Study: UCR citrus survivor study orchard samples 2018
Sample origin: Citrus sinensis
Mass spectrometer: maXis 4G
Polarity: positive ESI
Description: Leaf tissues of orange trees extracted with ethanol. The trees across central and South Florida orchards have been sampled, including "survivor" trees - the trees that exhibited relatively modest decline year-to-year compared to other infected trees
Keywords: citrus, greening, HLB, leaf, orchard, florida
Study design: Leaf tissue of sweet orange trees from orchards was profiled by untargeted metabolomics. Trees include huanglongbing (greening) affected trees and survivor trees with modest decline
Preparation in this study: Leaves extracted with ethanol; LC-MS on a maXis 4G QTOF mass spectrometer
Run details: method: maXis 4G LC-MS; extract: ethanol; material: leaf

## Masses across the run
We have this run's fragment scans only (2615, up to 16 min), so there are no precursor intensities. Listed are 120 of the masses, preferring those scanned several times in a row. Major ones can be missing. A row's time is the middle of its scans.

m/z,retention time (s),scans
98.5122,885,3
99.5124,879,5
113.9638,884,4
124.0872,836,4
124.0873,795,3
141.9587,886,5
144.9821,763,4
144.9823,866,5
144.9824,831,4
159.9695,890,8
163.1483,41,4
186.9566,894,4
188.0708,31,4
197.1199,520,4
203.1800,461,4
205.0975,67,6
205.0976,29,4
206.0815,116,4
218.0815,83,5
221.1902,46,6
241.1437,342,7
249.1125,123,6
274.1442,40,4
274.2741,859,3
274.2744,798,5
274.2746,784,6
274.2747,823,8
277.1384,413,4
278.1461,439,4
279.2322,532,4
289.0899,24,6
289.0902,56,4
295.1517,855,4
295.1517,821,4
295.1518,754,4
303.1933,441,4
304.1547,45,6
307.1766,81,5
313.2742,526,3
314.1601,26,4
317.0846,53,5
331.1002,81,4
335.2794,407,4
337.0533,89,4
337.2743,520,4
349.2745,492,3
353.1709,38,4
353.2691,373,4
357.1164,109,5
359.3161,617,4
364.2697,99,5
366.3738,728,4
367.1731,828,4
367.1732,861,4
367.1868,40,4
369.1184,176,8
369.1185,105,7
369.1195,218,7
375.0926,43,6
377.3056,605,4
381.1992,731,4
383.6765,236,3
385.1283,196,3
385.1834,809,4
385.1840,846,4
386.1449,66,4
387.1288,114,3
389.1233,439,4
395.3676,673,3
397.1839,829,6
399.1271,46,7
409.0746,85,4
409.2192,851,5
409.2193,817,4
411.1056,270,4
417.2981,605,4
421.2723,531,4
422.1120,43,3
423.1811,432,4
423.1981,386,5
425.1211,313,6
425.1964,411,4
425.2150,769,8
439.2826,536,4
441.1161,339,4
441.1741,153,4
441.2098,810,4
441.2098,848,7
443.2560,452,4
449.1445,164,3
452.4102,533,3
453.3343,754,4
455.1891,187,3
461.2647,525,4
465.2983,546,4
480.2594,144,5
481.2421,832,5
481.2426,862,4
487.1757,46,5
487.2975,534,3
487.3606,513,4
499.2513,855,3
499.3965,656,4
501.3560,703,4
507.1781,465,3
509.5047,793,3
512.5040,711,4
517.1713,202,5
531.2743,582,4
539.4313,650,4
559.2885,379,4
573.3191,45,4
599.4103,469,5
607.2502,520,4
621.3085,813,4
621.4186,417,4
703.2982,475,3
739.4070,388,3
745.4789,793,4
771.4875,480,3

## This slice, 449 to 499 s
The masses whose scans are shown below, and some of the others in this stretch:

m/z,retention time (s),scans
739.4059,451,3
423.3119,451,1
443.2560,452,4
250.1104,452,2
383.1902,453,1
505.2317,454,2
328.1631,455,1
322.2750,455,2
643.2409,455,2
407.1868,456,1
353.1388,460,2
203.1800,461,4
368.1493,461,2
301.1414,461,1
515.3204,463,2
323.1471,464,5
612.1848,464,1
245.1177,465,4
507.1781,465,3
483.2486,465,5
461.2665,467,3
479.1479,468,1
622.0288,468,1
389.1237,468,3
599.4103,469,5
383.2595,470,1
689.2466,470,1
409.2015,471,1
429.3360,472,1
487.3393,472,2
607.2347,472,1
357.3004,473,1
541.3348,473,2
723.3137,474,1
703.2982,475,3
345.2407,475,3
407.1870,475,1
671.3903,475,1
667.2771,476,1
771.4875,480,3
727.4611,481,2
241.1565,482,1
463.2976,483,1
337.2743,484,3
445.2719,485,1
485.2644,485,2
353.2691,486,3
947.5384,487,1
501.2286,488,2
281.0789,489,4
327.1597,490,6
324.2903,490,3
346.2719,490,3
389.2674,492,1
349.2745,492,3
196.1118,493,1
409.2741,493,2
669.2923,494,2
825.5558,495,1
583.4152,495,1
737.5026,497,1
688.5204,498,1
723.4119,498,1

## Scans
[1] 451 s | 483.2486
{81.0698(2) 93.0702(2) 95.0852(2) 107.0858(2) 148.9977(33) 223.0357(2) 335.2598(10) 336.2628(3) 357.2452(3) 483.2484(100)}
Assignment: Tentatively CCC=CCC=CCC=CCCCCCCCC(=O)OCC(O)COP(=O)(O)OCC or a related isomer (C23H41O7P, [M+Na]+).
Structure candidates for C23H41O7P [M+Na]+, most likely first: 43% CCC=CCC=CCC=CCCCCCCCC(=O)OCC(O)COP(=O)(O)OCC | 3% CCC=CCC=CCC=CCCCCCCCC(=O)OC(CO)COP(=O)(O)OCC (in silico) | 54% not listed

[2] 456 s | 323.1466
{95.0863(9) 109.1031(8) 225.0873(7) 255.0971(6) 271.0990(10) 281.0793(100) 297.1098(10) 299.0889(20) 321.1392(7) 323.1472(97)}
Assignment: Tentative composition C15H24NaO6+. The call may need more than this one scan. Much of the strong signal is not assigned to this ion.

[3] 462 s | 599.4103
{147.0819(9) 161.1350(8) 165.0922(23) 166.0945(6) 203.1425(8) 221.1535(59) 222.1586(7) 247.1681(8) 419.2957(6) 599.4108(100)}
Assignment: Tentative composition C40H55O4+. A better scan would help confirm this.

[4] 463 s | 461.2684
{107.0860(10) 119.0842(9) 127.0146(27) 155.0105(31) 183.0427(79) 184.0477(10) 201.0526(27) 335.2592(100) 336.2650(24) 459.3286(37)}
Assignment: Likely formula C23H41O7P ([M+H]+, ion C23H42O7P+). A better scan would help confirm this.

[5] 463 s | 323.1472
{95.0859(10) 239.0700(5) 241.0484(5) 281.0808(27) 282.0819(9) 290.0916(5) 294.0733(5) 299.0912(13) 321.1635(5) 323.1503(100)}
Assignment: Low-mass fragments fit 95.0859 C7H11+.

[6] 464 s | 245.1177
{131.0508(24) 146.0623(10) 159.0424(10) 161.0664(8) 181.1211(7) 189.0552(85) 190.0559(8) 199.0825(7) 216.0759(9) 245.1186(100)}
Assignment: Tentatively Osthole, COc1ccc2ccc(=O)oc2c1CC=C(C)C (C15H16O3, [M+H]+).
Structure candidates for C15H16O3 [M+H]+, most likely first: 59% Osthole, COc1ccc2ccc(=O)oc2c1CC=C(C)C | 4% 7-methoxy-8-pent-2-enylchromen-2-one, CCC=CCc1c(OC)ccc2ccc(=O)oc12 | 4% 2-methoxy-8-(3-methylbut-2-enyl)chromen-4-one, COc1cc(=O)c2cccc(CC=C(C)C)c2o1 | 33% not listed

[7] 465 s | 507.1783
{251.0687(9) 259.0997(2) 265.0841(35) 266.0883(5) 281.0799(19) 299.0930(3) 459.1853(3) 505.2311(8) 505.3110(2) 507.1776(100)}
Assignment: Tentative composition C30H28NaO6+. A better scan would help confirm this.

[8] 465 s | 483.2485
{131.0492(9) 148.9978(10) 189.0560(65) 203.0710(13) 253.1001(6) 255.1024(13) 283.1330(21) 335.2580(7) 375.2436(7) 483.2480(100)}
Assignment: Ion formula C23H41NaO7P+; adduct and structure open. This ion alone may not settle the call.

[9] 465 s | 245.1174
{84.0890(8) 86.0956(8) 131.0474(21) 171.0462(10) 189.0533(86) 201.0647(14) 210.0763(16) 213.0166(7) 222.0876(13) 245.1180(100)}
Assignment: Likely formula C15H16O3 ([M+H]+, ion C15H17O3+).

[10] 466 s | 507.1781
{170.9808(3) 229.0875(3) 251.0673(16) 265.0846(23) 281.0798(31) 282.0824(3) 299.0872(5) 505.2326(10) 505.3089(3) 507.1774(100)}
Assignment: Tentative composition C30H28NaO6+. A better scan would help confirm this.

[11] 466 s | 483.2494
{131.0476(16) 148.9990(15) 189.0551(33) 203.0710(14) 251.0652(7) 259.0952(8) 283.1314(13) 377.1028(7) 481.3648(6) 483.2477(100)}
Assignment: Tentatively CCC=CCC=CCC=CCCCCCCCC(=O)OCC(O)COP(=O)(O)OCC or a related isomer (C23H41O7P, [M+Na]+). Class: Glycerophospholipids. This ion alone may not settle the call.

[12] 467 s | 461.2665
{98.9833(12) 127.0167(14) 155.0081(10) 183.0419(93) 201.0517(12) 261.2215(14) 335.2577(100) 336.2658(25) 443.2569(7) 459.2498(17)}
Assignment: Fragments: 443.2569 C23H40O6P+, 335.2577 C21H35O3+, 261.2215 C18H29O+, 201.0517 C5H14O6P+, 183.0419 C5H12O5P+, 98.9833 H4O4P+. Tentatively CCC=CCC=CCC=CCCCCCCCC(=O)OCC(O)COP(=O)(O)OCC or a related isomer (C23H41O7P, [M+H]+).

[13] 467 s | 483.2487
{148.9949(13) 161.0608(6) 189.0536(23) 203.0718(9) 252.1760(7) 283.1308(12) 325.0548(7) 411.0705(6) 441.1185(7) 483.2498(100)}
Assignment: Ion formula C23H41NaO7P+; adduct and structure open. This ion alone may not settle the call.

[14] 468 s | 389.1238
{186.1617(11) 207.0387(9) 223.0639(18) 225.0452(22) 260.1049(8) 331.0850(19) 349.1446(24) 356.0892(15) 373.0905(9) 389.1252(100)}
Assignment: Tentative composition C20H21O8+. A better scan would help confirm this.

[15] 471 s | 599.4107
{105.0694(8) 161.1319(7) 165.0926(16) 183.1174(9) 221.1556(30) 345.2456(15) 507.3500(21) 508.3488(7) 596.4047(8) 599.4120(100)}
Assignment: Tentative composition C40H55O4+. A better scan would help confirm this.

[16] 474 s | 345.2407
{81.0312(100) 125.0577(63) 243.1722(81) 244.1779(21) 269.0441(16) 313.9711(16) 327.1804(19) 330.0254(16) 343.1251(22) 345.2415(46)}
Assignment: Tentative composition C20H34NaO3+.

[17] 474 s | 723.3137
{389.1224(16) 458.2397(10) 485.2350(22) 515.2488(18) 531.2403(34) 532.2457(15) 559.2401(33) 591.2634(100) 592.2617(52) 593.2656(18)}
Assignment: Ranked ion formulas (unconfirmed): C38H47N2O12+, score 0.12.

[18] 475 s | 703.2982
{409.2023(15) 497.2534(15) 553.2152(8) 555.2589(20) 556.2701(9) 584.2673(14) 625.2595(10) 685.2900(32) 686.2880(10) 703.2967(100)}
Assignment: Tentative composition C37H43N4O10+. Class: Tetrapyrroles and derivatives.
Structure candidates for C37H42N4O10 [M+H]+, most likely first: 20% CCC1c2cc3[nH]c(c(C(=O)C(=O)OC)c4nc(cc5[nH]c(cc(n2)C1C)c(C(C)=O)c5C)C(C)(O)C4(O)CCC(=O)OC)c(C(=O)OC)c3C | 18% CCC1(O)c2cc3[nH]c(c(C(=O)C(=O)OC)c4nc(cc5[nH]c(cc(n2)C1(C)O)c(C(C)=O)c5C)C(C)C4CCC(=O)OC)c(C(=O)OC)c3C | 62% not listed

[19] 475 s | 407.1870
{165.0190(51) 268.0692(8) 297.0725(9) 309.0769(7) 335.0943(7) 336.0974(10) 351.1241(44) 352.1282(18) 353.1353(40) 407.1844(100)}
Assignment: Tentative composition C25H27O5+. A better scan would help confirm this.

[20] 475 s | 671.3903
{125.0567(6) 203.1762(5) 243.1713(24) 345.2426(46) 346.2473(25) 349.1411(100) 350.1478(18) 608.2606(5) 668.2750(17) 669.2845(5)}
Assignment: Tentatively COc1ccc(C23CCC(CN(C(=O)C4CCC(OC(=O)N5CC(O)C5)CC4)c4nccc(-c5cnn(C(C)C)c5)n4)(CC2)CC3)cc1C or a related isomer (C38H50N6O5, [M+H]+). A better scan would help confirm this.

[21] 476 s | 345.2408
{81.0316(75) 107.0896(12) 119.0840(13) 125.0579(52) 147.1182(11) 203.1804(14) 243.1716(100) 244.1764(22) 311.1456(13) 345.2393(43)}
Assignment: Tentative composition C20H34NaO3+. A better scan would help confirm this.

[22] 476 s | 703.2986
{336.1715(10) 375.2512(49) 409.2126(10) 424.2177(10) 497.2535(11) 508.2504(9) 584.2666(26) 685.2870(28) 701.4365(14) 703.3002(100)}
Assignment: Ranked ion formulas (unconfirmed): C37H43N4O10+, score 0.20. Neutral losses: H2O to 685.2870.

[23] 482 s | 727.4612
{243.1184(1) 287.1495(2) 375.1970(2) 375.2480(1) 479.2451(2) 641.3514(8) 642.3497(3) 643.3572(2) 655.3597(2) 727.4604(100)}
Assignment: Assigned ions: 641.3514 C31H54NaO12+, 479.2451 C20H40NaO11+, 287.1495 C14H23O6+. Tentative composition C37H68NaO12+.
Structure candidates for C37H68O12 [M+Na]+, most likely first: 20% CCCCCCCCCc1ccc(OCCOCCOCCOCCOCCOCCOCCOCCOCCOCCOCCO)cc1 | 80% not listed

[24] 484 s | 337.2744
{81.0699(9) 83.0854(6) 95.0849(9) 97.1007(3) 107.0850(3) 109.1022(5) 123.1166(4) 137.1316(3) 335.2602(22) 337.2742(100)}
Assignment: Fragment formulas: 95.0849 C7H11+, 83.0854 C6H11+, 81.0699 C6H9+. Ion formula C21H37O3+; adduct and structure open.
Structure candidates for C21H36O3 [M+H]+, most likely first: 9% oxiran-2-ylmethyl (9Z,12Z)-octadeca-9,12-dienoate, CCCCCC=CCC=CCCCCCCCC(=O)OCC1CO1 | 91% not listed

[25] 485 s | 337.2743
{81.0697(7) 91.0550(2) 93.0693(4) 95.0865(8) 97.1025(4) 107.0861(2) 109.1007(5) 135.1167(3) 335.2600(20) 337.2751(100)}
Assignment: Ion formula C21H37O3+; adduct and structure open.
Structure candidates for C21H36O3 [M+H]+, most likely first: 9% oxiran-2-ylmethyl (9Z,12Z)-octadeca-9,12-dienoate, CCCCCC=CCC=CCCCCCCCC(=O)OCC1CO1 | 91% not listed

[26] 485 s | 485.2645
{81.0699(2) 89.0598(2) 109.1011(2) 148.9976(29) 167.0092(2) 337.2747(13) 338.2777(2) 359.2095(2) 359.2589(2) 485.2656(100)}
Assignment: Tentatively CCCCCC=CCC=CCCCCCCCC(=O)OCC(O)COP(=O)(O)OCC or a related isomer (C23H43O7P, [M+Na]+). Class: Glycerophospholipids.
Structure candidates for C23H43O7P [M+Na]+, most likely first: 23% CCCCCC=CCC=CCCCCCCCC(=O)OCC(O)COP(=O)(O)OCC | 9% CCCCCC=CCC=CCCCCCCCC(=O)OCC(O)COP(=O)(OC)OC (in silico) | 68% not listed

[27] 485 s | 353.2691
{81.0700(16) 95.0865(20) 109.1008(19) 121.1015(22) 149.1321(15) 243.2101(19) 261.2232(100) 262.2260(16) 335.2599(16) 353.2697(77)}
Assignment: Ion formula C21H37O4+; adduct and structure open. A better scan would help confirm this.

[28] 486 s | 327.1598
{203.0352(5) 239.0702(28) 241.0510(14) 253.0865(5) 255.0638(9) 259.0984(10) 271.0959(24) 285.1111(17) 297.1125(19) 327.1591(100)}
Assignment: Tentative composition C20H23O4+. A better scan would help confirm this.
Structure candidates for C20H22O4 [M+H]+, most likely first: 20% Dentatin, C=CC(C)(C)c1c2c(c(OC)c3ccc(=O)oc13)C=CC(C)(C)O2 | 80% not listed

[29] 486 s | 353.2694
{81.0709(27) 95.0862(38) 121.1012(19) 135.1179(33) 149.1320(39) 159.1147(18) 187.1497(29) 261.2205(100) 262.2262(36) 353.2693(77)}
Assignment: A weak lead: MG 18:3, C21H36O4, [M+H]+.

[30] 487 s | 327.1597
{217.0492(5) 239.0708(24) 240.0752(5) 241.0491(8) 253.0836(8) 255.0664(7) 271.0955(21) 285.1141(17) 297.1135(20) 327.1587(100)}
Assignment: Assigned product ions: 271.0955 C16H15O4+, 241.0491 C14H9O4+, 239.0708 C15H11O3+. Likely formula C20H22O4 ([M+H]+, ion C20H23O4+).

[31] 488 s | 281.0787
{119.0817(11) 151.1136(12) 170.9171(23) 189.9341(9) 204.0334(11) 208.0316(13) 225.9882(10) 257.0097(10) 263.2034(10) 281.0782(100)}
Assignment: Tentative composition C15H14NaO4+. A better scan would help confirm this.

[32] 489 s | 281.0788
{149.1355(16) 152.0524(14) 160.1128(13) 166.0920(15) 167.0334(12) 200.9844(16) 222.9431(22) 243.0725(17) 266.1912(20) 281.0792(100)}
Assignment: Tentative composition C15H14NaO4+. A better scan would help confirm this. Much of the strong signal is not assigned to this ion.

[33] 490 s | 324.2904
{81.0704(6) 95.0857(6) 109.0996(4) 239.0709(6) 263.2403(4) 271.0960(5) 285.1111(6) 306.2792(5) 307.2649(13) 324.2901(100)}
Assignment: Likely formula C20H37NO2 ([M+H]+, ion C20H38NO2+).

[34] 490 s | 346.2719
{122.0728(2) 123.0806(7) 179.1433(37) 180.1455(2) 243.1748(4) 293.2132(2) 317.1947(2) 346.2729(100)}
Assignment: Comes out with scan 33, and together they fit one molecule, C20H37NO2, as [M+H]+ there and [M+Na]+ here. That would make the ion C20H37NNaO2+.

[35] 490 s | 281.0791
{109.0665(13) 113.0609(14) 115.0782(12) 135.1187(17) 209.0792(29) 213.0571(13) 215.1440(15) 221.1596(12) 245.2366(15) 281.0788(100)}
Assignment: Tentative composition C15H14NaO4+. A better scan would help confirm this.

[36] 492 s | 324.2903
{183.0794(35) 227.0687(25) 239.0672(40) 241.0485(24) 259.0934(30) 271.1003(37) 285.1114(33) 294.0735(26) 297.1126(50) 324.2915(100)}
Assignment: Ion formula C20H38NO2+; adduct and structure open. Much of the strong signal is not assigned to this ion.

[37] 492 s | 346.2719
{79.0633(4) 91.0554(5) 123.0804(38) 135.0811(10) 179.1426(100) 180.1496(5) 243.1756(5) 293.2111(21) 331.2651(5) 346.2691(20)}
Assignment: Comes out with scan 33, and together they fit one molecule, C20H37NO2, as [M+H]+ there and [M+Na]+ here. The ion is then C20H37NNaO2+.

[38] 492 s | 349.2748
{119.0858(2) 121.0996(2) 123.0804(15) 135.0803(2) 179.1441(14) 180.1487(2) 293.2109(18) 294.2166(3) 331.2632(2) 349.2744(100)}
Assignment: Ion formula C22H37O3+; adduct and structure open. A better scan would help confirm this.
Structure candidates for C22H36O3 [M+H]+, most likely first: 15% CCCC=Cc1oc(CCCCCCCCCCC(=O)O)c(C)c1C | 12% 12,15-Epoxy-13,14-dimethyleicosa-10,12,14-trienoic acid, CCCCCc1oc(C=CCCCCCCCCC(=O)O)c(C)c1C | 73% not listed

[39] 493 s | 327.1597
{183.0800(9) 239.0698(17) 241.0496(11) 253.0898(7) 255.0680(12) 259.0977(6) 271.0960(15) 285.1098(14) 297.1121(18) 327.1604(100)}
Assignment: Likely formula C20H22O4 ([M+H]+, ion C20H23O4+).

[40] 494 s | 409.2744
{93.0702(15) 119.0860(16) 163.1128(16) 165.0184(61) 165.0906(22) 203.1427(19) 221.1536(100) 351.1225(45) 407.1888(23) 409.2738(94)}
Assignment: Ion formula C27H37O3+; adduct and structure open. A better scan would help confirm this.

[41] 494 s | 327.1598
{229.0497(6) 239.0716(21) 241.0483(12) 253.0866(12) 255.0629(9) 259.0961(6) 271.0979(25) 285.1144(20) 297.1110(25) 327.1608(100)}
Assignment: Ion formula C20H23O4+; adduct and structure open. A better scan would help confirm this.

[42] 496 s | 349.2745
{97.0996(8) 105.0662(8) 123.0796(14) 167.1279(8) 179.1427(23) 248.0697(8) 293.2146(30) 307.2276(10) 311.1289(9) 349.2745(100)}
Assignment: Ion formula C22H37O3+; adduct and structure open. A better scan would help confirm this.

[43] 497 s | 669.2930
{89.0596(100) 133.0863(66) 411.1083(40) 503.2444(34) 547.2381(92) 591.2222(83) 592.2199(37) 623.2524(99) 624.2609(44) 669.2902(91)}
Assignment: Low-mass fragments fit 133.0863 C6H13O3+, 89.0596 C4H9O2+. Often a marker: 133.0863 (polyethylene glycol unit), 89.0596 (polyethylene glycol unit); isomers are possible.

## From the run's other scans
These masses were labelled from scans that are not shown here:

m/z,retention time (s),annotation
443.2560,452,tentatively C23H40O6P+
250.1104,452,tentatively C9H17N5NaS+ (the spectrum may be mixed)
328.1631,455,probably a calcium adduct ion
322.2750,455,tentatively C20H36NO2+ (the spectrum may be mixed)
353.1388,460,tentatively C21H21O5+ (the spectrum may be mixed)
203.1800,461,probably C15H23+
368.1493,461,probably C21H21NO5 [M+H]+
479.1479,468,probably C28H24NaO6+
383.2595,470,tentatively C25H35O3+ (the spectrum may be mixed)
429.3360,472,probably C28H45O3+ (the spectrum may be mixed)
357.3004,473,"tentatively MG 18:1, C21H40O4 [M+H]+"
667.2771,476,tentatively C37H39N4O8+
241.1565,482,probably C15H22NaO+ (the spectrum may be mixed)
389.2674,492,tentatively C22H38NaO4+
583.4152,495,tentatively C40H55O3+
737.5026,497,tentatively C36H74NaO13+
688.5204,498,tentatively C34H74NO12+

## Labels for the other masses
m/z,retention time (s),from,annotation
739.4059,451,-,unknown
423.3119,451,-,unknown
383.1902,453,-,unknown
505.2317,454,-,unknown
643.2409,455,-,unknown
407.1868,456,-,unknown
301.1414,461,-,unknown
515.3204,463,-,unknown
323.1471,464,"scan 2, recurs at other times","tentatively C15H24NaO6+ (the spectrum may be mixed) (perhaps background, or a peak's tail)"
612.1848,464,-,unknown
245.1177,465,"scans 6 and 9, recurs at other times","tentatively Osthole, C15H16O3 [M+H]+ (perhaps background, or a peak's tail)"
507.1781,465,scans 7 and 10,tentatively C30H28NaO6+
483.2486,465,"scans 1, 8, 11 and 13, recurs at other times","tentatively CCC=CCC=CCC=CCCCCCCCC(=O)OCC(O)COP(=O)(O)OCC or an isomer, C23H41O7P [M+Na]+ (perhaps background, or a peak's tail)"
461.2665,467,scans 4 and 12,"tentatively CCC=CCC=CCC=CCCCCCCCC(=O)OCC(O)COP(=O)(O)OCC or an isomer, C23H41O7P [M+H]+"
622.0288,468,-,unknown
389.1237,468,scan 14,tentatively C20H21O8+
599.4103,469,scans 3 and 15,tentatively C40H55O4+
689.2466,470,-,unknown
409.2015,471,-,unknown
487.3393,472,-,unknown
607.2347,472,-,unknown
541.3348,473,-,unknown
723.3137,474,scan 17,unknown
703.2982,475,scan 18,tentatively C37H43N4O10+
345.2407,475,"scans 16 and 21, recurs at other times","tentatively C20H34NaO3+ (perhaps background, or a peak's tail)"
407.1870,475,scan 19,tentatively C25H27O5+
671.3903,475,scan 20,"tentatively COc1ccc(C23CCC(CN(C(=O)C4CCC(OC(=O)N5CC(O)C5)CC4)c4nccc(-c5cnn(C(C)C)c5)n4)(CC2)CC3)cc1C or an isomer, C38H50N6O5 [M+H]+"
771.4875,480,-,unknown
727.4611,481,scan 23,tentatively C37H68NaO12+
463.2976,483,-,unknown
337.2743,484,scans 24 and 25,C21H37O3+
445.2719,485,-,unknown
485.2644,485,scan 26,"tentatively CCCCCC=CCC=CCCCCCCCC(=O)OCC(O)COP(=O)(O)OCC or an isomer, C23H43O7P [M+Na]+"
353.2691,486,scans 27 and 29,"tentatively MG 18:3, C21H36O4 [M+H]+"
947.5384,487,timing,probably [2M+Na]+ of the molecule that gives 485.2644 (tentatively CCCCCC=CCC=CCCCCCCCC(=O)OCC(O)COP(=O)(O)OCC or an isomer)
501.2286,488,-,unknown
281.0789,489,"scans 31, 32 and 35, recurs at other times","tentatively C15H14NaO4+ (perhaps background, or a peak's tail)"
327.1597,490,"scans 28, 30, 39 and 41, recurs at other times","probably C20H22O4 [M+H]+ (perhaps background, or a peak's tail)"
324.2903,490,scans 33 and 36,probably C20H37NO2 [M+H]+
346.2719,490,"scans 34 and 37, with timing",probably [M+Na]+ of the molecule that gives 324.2903 (C20H37NO2)
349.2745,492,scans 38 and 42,probably C22H37O3+
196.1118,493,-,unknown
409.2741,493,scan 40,probably C27H37O3+
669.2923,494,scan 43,unknown
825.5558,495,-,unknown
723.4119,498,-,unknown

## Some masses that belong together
- At 485 s, 2 masses probably come from one molecule, tentatively CCCCCC=CCC=CCCCCCCCC(=O)OCC(O)COP(=O)(O)OCC or an isomer (C23H43O7P): 485.2644 [M+Na]+ and 947.5384 [2M+Na]+.
- At 490 s, 2 masses probably come from one molecule, C20H37NO2: 324.2903 [M+H]+ and 346.2719 [M+Na]+.